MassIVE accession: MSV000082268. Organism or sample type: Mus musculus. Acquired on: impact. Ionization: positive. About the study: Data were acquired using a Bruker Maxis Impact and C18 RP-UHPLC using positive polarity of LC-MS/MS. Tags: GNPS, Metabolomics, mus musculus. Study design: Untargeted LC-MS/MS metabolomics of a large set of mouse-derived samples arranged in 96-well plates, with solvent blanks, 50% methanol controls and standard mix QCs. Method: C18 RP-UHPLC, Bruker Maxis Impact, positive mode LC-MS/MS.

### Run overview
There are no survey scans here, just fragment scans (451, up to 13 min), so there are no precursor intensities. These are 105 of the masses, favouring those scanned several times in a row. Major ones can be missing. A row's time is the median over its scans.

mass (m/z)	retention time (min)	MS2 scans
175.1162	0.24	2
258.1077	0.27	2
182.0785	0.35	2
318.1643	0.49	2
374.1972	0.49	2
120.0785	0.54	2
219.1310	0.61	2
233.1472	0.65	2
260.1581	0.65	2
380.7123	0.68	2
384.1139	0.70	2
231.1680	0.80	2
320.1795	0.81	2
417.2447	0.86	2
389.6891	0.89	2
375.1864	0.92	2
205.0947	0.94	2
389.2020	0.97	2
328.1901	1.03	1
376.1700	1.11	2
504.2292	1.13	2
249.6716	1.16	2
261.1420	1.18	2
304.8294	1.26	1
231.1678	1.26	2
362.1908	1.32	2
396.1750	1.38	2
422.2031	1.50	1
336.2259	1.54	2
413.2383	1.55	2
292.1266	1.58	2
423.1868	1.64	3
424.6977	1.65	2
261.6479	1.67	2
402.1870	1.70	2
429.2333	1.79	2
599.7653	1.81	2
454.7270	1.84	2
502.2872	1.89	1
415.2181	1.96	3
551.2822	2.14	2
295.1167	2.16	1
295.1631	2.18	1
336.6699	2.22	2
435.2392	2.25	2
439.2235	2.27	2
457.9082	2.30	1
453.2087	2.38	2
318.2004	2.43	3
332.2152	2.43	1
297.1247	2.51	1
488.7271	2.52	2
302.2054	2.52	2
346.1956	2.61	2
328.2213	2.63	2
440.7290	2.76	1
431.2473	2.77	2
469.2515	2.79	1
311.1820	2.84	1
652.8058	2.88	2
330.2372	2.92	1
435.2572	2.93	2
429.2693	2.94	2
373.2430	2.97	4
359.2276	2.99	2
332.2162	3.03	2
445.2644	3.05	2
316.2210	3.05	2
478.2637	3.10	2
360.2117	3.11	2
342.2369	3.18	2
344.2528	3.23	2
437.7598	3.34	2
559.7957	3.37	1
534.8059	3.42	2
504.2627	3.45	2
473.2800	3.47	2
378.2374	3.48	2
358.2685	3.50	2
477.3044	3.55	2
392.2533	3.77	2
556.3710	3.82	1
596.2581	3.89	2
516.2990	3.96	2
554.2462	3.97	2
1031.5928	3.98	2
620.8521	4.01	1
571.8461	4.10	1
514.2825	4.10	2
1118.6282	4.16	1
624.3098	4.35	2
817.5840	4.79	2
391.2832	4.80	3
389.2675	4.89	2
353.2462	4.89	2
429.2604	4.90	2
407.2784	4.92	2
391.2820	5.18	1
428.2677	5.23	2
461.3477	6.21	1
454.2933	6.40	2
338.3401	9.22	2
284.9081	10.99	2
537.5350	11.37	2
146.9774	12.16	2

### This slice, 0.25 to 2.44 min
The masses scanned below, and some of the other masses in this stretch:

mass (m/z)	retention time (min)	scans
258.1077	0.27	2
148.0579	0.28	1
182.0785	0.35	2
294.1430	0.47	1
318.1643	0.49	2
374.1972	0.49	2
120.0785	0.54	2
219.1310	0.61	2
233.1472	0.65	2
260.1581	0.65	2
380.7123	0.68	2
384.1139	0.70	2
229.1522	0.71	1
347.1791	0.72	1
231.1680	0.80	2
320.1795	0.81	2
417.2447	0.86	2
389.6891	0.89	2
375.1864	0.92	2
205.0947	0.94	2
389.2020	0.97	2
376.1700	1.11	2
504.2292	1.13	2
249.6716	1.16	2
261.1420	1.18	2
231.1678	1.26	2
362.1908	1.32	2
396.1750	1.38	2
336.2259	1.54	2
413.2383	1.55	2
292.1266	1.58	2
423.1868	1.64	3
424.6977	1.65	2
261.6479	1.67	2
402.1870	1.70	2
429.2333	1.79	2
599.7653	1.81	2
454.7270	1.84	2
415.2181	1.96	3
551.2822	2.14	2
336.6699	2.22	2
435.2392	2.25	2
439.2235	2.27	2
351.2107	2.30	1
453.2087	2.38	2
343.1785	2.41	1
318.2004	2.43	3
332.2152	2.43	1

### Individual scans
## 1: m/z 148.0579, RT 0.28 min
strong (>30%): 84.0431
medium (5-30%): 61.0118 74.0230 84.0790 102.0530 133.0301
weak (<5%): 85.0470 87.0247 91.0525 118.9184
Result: Small ions: 102.0530 C4H8NO2+, 74.0230 C2H4NO2+. No formula scored well. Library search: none.

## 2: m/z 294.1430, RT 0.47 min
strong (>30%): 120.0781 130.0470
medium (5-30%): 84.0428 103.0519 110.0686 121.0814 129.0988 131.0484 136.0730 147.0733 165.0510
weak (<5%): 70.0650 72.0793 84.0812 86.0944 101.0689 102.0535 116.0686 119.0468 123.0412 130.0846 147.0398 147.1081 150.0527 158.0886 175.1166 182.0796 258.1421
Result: [M+H]+ of C14H19N3O4; probably Phe-Gln, NC(=O)CCC(NC(=O)C(N)Cc1ccccc1)C(=O)O or a near isomer. Confidence 0.83.
Peak formulas, by exact mass: 150.0527 C8H8NO2+; 130.0846 C6H12NO2+; 103.0519 C8H7+; 86.0944 C5H12N+; 84.0428 C4H6NO+

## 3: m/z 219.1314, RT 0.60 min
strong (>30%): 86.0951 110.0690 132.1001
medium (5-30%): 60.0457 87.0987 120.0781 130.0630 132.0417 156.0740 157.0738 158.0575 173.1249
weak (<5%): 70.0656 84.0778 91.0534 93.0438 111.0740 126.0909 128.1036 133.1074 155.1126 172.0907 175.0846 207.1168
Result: Ion formula probably C9H19N2O4+. Confidence 0.66.
Peak formulas, by exact mass: 132.1001 C6H14NO2+; 130.0630 C9H8N+; 86.0951 C5H12N+

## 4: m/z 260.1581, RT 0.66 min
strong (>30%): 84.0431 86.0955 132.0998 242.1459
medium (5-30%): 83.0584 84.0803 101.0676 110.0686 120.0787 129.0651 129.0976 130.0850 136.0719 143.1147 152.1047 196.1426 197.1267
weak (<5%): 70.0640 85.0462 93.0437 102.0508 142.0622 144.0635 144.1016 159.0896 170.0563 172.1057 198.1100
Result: C11H22N3O4+; most likely C11H21N3O4 as [M+H]+. No structure assigned. Confidence 0.88. Class: Carboxylic acids and derivatives. This scan alone may not settle the call.
Ranked candidates for C11H21N3O4 [M+H]+: 0.44 Gln-Leu, CC(C)CC(NC(=O)C(N)CCC(N)=O)C(=O)O; 0.04 Gln-Ile, CCC(C)C(NC(=O)C(N)CCC(N)=O)C(=O)O; 0.52 not listed
Peak formulas, by exact mass: 242.1459 C11H20N3O3+; 198.1100 C10H16NO3+; 197.1267 C10H17N2O2+; 196.1426 C10H18N3O+; 152.1047 C9H14NO+; 132.0998 C6H14NO2+; 130.0850 C6H12NO2+; 129.0651 C5H9N2O2+; 86.0955 C5H12N+; 84.0803 C5H10N+; 84.0431 C4H6NO+; 83.0584 C4H7N2+

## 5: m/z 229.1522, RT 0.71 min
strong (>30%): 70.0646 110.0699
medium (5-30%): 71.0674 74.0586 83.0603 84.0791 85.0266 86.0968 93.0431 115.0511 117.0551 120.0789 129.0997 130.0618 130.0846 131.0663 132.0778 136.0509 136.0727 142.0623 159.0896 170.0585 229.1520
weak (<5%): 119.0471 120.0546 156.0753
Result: C11H21N2O3+; most likely C11H20N2O3 as [M+H]+. No structure assigned. Confidence 0.83.
Peak formulas, by exact mass: 229.1520 C11H21N2O3+ (precursor); 159.0896 C10H11N2+; 130.0846 C6H12NO2+; 119.0471 C8H7O+; 117.0551 C5H9O3+; 93.0431 C5H5N2+; 86.0968 C5H12N+; 85.0266 C4H5O2+; 84.0791 C5H10N+; 83.0603 C4H7N2+; 74.0586 C3H8NO+; 70.0646 C4H8N+

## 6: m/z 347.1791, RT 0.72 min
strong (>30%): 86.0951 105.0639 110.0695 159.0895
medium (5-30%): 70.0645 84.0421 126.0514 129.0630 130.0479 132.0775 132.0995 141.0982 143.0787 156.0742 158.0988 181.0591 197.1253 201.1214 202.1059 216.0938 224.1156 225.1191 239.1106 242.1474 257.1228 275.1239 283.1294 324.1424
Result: Small ions: 105.0639 C3H9N2O2+, 86.0951 C5H12N+, 70.0645 C4H8N+. Possible markers: 86.0951 (leucine or isoleucine immonium). No formula scored well. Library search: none.

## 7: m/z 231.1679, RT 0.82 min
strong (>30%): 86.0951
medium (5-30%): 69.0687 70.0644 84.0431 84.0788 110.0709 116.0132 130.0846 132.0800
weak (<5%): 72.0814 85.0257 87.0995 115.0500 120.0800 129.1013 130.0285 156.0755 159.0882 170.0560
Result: Tentatively ValylIsoleucine, CCC(C)C(NC(=O)C(N)C(C)C)C(=O)O or a related isomer (C11H22N2O3, [M+H]+). Confidence 0.60.
Peak formulas, by exact mass: 132.0800 C9H10N+; 130.0846 C6H12NO2+; 86.0951 C5H12N+; 84.0788 C5H10N+; 84.0431 C4H6NO+; 72.0814 C4H10N+; 70.0644 C4H8N+; 69.0687 C5H9+

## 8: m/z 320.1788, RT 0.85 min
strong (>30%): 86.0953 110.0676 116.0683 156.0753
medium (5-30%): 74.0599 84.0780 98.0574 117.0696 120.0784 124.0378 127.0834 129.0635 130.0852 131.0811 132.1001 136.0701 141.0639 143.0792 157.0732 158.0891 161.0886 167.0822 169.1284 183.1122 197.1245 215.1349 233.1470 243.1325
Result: C13H26N3O6+; most likely C13H25N3O6 as [M+H]+. No structure assigned. Confidence 0.90.
Ranked candidates for C13H25N3O6 [M+H]+: 0.08 Ser-Thr-Ile, CCC(C)C(NC(=O)C(NC(=O)C(N)CO)C(C)O)C(=O)O; 0.03 Ser-Thr-Leu, CC(C)CC(NC(=O)C(NC(=O)C(N)CO)C(C)O)C(=O)O; 0.89 not listed
Peak formulas, by exact mass: 243.1325 C11H19N2O4+; 233.1470 C10H21N2O4+; 183.1122 C9H15N2O2+; 157.0732 C10H9N2+; 156.0753 C6H10N3O2+; 143.0792 C6H11N2O2+; 141.0639 C6H9N2O2+; 132.1001 C6H14NO2+; 131.0811 C5H11N2O2+; 130.0852 C6H12NO2+; 129.0635 C5H9N2O2+; 124.0378 C6H6NO2+; 116.0683 C5H10NO2+; 86.0953 C5H12N+; 74.0599 C3H8NO+

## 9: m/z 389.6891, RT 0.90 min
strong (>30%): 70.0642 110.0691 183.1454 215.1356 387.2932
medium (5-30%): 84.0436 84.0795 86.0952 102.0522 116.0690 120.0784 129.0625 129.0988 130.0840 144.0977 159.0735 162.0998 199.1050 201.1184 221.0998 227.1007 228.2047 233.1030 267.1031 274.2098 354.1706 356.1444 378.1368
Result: Small ions: 116.0690 C5H10NO2+, 86.0952 C5H12N+, 84.0795 C5H10N+, 84.0436 C4H6NO+, 70.0642 C4H8N+. Possible markers: 86.0952 (leucine or isoleucine immonium), 84.0795 (lysine or pipecolate immonium), 84.0436 (glutamate or glutamine fragment). No formula scored well. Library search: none.

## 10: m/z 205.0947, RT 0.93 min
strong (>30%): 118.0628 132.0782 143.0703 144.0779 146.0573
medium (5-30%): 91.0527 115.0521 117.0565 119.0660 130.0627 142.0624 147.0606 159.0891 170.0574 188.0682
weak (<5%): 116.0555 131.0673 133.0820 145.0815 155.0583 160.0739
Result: [M+H]+ of C11H12N2O2, probably Tryptophan, NC(Cc1c[nH]c2ccccc12)C(=O)O. Confidence 0.72.
Ranked candidates for C11H12N2O2 [M+H]+: 0.72 Tryptophan, NC(Cc1c[nH]c2ccccc12)C(=O)O; 0.28 not listed
Peak formulas, by exact mass: 188.0682 C11H10NO2+; 170.0574 C11H8NO+; 159.0891 C10H11N2+ tryptophan immonium; 146.0573 C9H8NO+; 144.0779 C10H10N+; 142.0624 C10H8N+; 132.0782 C9H10N+ (piece *Cc1c[nH]c2ccccc12); 130.0627 C9H8N+ indolylmethyl (quinolinium); 118.0628 C8H8N+ (piece *c1c[nH]c2ccccc12); 115.0521 C9H7+; 91.0527 C7H7+

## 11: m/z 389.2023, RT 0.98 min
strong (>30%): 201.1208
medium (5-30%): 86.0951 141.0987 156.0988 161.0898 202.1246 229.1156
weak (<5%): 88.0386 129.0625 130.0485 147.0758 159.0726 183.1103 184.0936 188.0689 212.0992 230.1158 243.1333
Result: C16H29N4O7+; most likely C16H28N4O7 as [M+H]+. No structure assigned. Confidence 0.88.
Ranked candidates for C16H28N4O7 [M+H]+: 0.11 CC(C)CC(NC(=O)C(N)CC(=O)O)C(=O)NC(C)C(=O)NC(C)C(=O)O (in silico); 0.05 CCC(C)C(NC(=O)C(N)CC(=O)O)C(=O)NC(C)C(=O)NC(C)C(=O)O (in silico); 0.84 not listed
Peak formulas, by exact mass: 229.1156 C10H17N2O4+; 161.0898 C6H13N2O3+; 86.0951 C5H12N+

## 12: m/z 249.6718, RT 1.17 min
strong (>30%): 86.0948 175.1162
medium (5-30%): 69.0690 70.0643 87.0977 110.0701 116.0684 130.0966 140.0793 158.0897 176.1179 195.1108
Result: No formula scored well. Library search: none.

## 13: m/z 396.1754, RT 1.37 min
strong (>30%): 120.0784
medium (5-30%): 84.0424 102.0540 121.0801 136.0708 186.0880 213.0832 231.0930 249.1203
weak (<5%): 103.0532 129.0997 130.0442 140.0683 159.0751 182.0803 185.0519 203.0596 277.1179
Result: Tentatively Phe-Glu-Thr, CC(O)C(NC(=O)C(CCC(=O)O)NC(=O)C(N)Cc1ccccc1)C(=O)O or a related isomer (C18H25N3O7, [M+H]+). Confidence 0.52.
Ranked candidates for C18H25N3O7 [M+H]+: 0.40 Phe-Glu-Thr, CC(O)C(NC(=O)C(CCC(=O)O)NC(=O)C(N)Cc1ccccc1)C(=O)O; 0.20 Glu-Phe-Thr, CC(O)C(NC(=O)C(Cc1ccccc1)NC(=O)C(N)CCC(=O)O)C(=O)O; 0.40 not listed
Peak formulas, by exact mass: 249.1203 C13H17N2O3+; 213.0832 C9H13N2O4+; 186.0880 C12H12NO+; 103.0532 C8H7+; 102.0540 C4H8NO2+; 84.0424 C4H6NO+

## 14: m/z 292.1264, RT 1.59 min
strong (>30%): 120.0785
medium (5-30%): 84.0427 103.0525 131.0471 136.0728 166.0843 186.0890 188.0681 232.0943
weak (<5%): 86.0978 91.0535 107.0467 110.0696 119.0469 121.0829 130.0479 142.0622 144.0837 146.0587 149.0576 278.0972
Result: The ion is C14H18N3O4+. Confidence 0.95. Class: Carboxylic acids and derivatives. This scan alone may not settle the call.
Peak formulas, by exact mass: 232.0943 C13H14NO3+; 188.0681 C11H10NO2+; 186.0890 C12H12NO+; 166.0843 C9H12NO2+; 149.0576 C9H9O2+; 146.0587 C9H8NO+; 131.0471 C9H7O+; 103.0525 C8H7+; 84.0427 C4H6NO+

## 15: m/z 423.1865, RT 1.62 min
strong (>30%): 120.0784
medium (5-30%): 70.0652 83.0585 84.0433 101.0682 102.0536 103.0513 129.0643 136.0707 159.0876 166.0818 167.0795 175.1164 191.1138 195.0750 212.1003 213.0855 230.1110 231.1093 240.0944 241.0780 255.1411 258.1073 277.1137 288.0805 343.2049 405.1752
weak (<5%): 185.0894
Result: C19H27N4O7+; most likely C19H26N4O7 as [M+H]+. No structure assigned. Confidence 0.96.
Ranked candidates for C19H26N4O7 [M+H]+: 0.15 Glu-Gln-Phe, NC(=O)CCC(NC(=O)C(N)CCC(=O)O)C(=O)NC(Cc1ccccc1)C(=O)O; 0.09 Gln-Glu-Phe, NC(=O)CCC(N)C(=O)NC(CCC(=O)O)C(=O)NC(Cc1ccccc1)C(=O)O; 0.76 not listed
Peak formulas, by exact mass: 405.1752 C19H25N4O6+; 288.0805 C10H14N3O7+; 258.1073 C10H16N3O5+; 240.0944 C10H14N3O4+; 231.1093 C13H15N2O2+; 230.1110 C9H16N3O4+; 213.0855 C9H13N2O4+; 212.1003 C9H14N3O3+; 195.0750 C9H11N2O3+; 185.0894 C8H13N2O3+; 175.1164 C6H15N4O2+; 167.0795 C8H11N2O2+; 129.0643 C5H9N2O2+; 102.0536 C4H8NO2+; 84.0433 C4H6NO+; 83.0585 C4H7N2+; 70.0652 C4H8N+

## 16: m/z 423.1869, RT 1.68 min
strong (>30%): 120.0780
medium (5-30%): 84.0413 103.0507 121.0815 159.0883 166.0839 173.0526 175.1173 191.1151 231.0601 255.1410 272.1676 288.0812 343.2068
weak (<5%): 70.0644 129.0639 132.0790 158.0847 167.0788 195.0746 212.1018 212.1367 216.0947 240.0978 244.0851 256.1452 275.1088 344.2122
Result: C19H27N4O7+; most likely C19H26N4O7 as [M+H]+. No structure assigned. This scan alone may not settle the call. Confidence 0.92.
Ranked candidates for C19H26N4O7 [M+H]+: 0.13 Glu-Gln-Phe, NC(=O)CCC(NC(=O)C(N)CCC(=O)O)C(=O)NC(Cc1ccccc1)C(=O)O; 0.08 Gln-Glu-Phe, NC(=O)CCC(N)C(=O)NC(CCC(=O)O)C(=O)NC(Cc1ccccc1)C(=O)O; 0.79 not listed
Peak formulas, by exact mass: 231.0601 C8H11N2O6+; 216.0947 C8H14N3O4+; 212.1018 C9H14N3O3+; 191.1151 C11H15N2O+; 175.1173 C6H15N4O2+; 173.0526 C6H9N2O4+; 166.0839 C9H12NO2+; 103.0507 C3H7N2O2+

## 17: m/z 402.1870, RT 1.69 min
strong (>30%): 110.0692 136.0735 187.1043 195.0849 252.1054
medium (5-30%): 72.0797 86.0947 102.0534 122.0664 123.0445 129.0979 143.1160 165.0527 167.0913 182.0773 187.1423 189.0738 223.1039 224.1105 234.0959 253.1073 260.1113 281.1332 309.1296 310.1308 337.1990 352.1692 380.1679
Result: Small ions: 102.0534 C4H8NO2+, 86.0947 C5H12N+, 72.0797 C4H10N+. Possible markers: 86.0947 (leucine or isoleucine immonium). No formula scored well. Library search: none.

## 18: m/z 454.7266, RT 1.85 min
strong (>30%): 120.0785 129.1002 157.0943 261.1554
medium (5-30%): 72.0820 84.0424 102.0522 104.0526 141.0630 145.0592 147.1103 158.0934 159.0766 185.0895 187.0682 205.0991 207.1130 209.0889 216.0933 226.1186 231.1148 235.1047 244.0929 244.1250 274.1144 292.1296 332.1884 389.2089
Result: Small ions: 147.1103 C6H15N2O2+. No formula scored well. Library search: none.

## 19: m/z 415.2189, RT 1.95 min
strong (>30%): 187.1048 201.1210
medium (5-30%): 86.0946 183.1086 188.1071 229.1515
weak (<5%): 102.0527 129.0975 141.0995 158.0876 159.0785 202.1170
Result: C18H31N4O7+; most likely C18H30N4O7 as [M+H]+. No structure assigned. This scan alone may not settle the call. Confidence 0.92.
Ranked candidates for C18H30N4O7 [M+H]+: 0.07 CCC(C)C(NC(=O)C(N)CC(=O)O)C(=O)N1CCCC1C(=O)NC(C)C(=O)O (in silico); 0.04 CC(C)CC(NC(=O)C(N)CC(=O)O)C(=O)N1CCCC1C(=O)NC(C)C(=O)O (in silico); 0.89 not listed
Peak formulas, by exact mass: 229.1515 C11H21N2O3+; 187.1048 C8H15N2O3+; 183.1086 C4H15N4O4+; 159.0785 C11H11O+; 141.0995 C7H13N2O+; 86.0946 C5H12N+

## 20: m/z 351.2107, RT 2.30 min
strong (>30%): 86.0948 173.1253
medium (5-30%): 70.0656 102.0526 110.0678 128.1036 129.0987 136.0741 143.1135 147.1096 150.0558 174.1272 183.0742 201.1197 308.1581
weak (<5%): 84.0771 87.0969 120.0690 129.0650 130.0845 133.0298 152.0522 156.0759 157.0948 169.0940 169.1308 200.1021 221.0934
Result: Small ions: 102.0526 C4H8NO2+, 86.0948 C5H12N+, 70.0656 C4H8N+. Possible markers: 86.0948 (leucine or isoleucine immonium). No formula scored well. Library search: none.

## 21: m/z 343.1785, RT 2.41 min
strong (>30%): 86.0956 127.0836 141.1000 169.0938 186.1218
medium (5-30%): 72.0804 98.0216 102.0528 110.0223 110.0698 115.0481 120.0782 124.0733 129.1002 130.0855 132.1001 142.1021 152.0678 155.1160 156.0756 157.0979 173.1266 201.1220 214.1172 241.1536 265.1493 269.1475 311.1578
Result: Small ions: 115.0481 C4H7N2O2+, 102.0528 C4H8NO2+, 86.0956 C5H12N+, 72.0804 C4H10N+. Possible markers: 86.0956 (leucine or isoleucine immonium). No formula scored well. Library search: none.

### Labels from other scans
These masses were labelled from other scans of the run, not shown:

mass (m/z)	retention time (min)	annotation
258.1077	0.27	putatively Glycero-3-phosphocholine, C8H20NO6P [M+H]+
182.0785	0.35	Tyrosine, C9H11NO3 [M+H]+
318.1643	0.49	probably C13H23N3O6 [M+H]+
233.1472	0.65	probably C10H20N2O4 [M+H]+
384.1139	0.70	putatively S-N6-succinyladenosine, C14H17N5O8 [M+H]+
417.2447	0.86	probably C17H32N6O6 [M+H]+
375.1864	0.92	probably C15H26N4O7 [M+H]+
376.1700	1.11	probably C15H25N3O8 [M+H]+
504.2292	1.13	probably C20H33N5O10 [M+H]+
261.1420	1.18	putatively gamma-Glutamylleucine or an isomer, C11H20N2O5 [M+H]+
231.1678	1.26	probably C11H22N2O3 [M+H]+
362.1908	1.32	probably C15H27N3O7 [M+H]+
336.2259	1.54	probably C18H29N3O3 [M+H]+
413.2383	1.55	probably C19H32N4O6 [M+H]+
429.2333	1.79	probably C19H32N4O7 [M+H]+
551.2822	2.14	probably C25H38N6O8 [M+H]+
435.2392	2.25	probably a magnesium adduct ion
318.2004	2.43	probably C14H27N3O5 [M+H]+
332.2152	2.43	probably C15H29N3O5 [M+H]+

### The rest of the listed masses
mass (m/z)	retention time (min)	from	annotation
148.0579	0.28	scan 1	no label
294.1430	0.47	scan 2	likely Phe-Gln or an isomer, C14H19N3O4 [M+H]+
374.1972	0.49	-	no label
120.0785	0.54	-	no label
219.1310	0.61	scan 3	tentatively C9H19N2O4+
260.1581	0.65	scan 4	probably C11H21N3O4 [M+H]+
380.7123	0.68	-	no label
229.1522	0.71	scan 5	probably C11H20N2O3 [M+H]+
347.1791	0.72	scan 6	no label
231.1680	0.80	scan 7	tentatively ValylIsoleucine or an isomer, C11H22N2O3 [M+H]+
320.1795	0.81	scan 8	probably C13H25N3O6 [M+H]+
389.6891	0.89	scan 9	no label
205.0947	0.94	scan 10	likely Tryptophan, C11H12N2O2 [M+H]+
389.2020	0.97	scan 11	probably C16H28N4O7 [M+H]+
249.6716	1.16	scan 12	no label
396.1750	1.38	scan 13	tentatively Phe-Glu-Thr or an isomer, C18H25N3O7 [M+H]+
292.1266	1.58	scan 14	probably C14H18N3O4+
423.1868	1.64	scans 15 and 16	probably C19H26N4O7 [M+H]+
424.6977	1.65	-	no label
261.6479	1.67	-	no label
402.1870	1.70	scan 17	no label
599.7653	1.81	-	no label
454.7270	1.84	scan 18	no label
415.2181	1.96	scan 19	probably C18H30N4O7 [M+H]+
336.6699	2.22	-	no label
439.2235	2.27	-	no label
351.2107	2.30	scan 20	no label
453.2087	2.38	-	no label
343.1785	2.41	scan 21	no label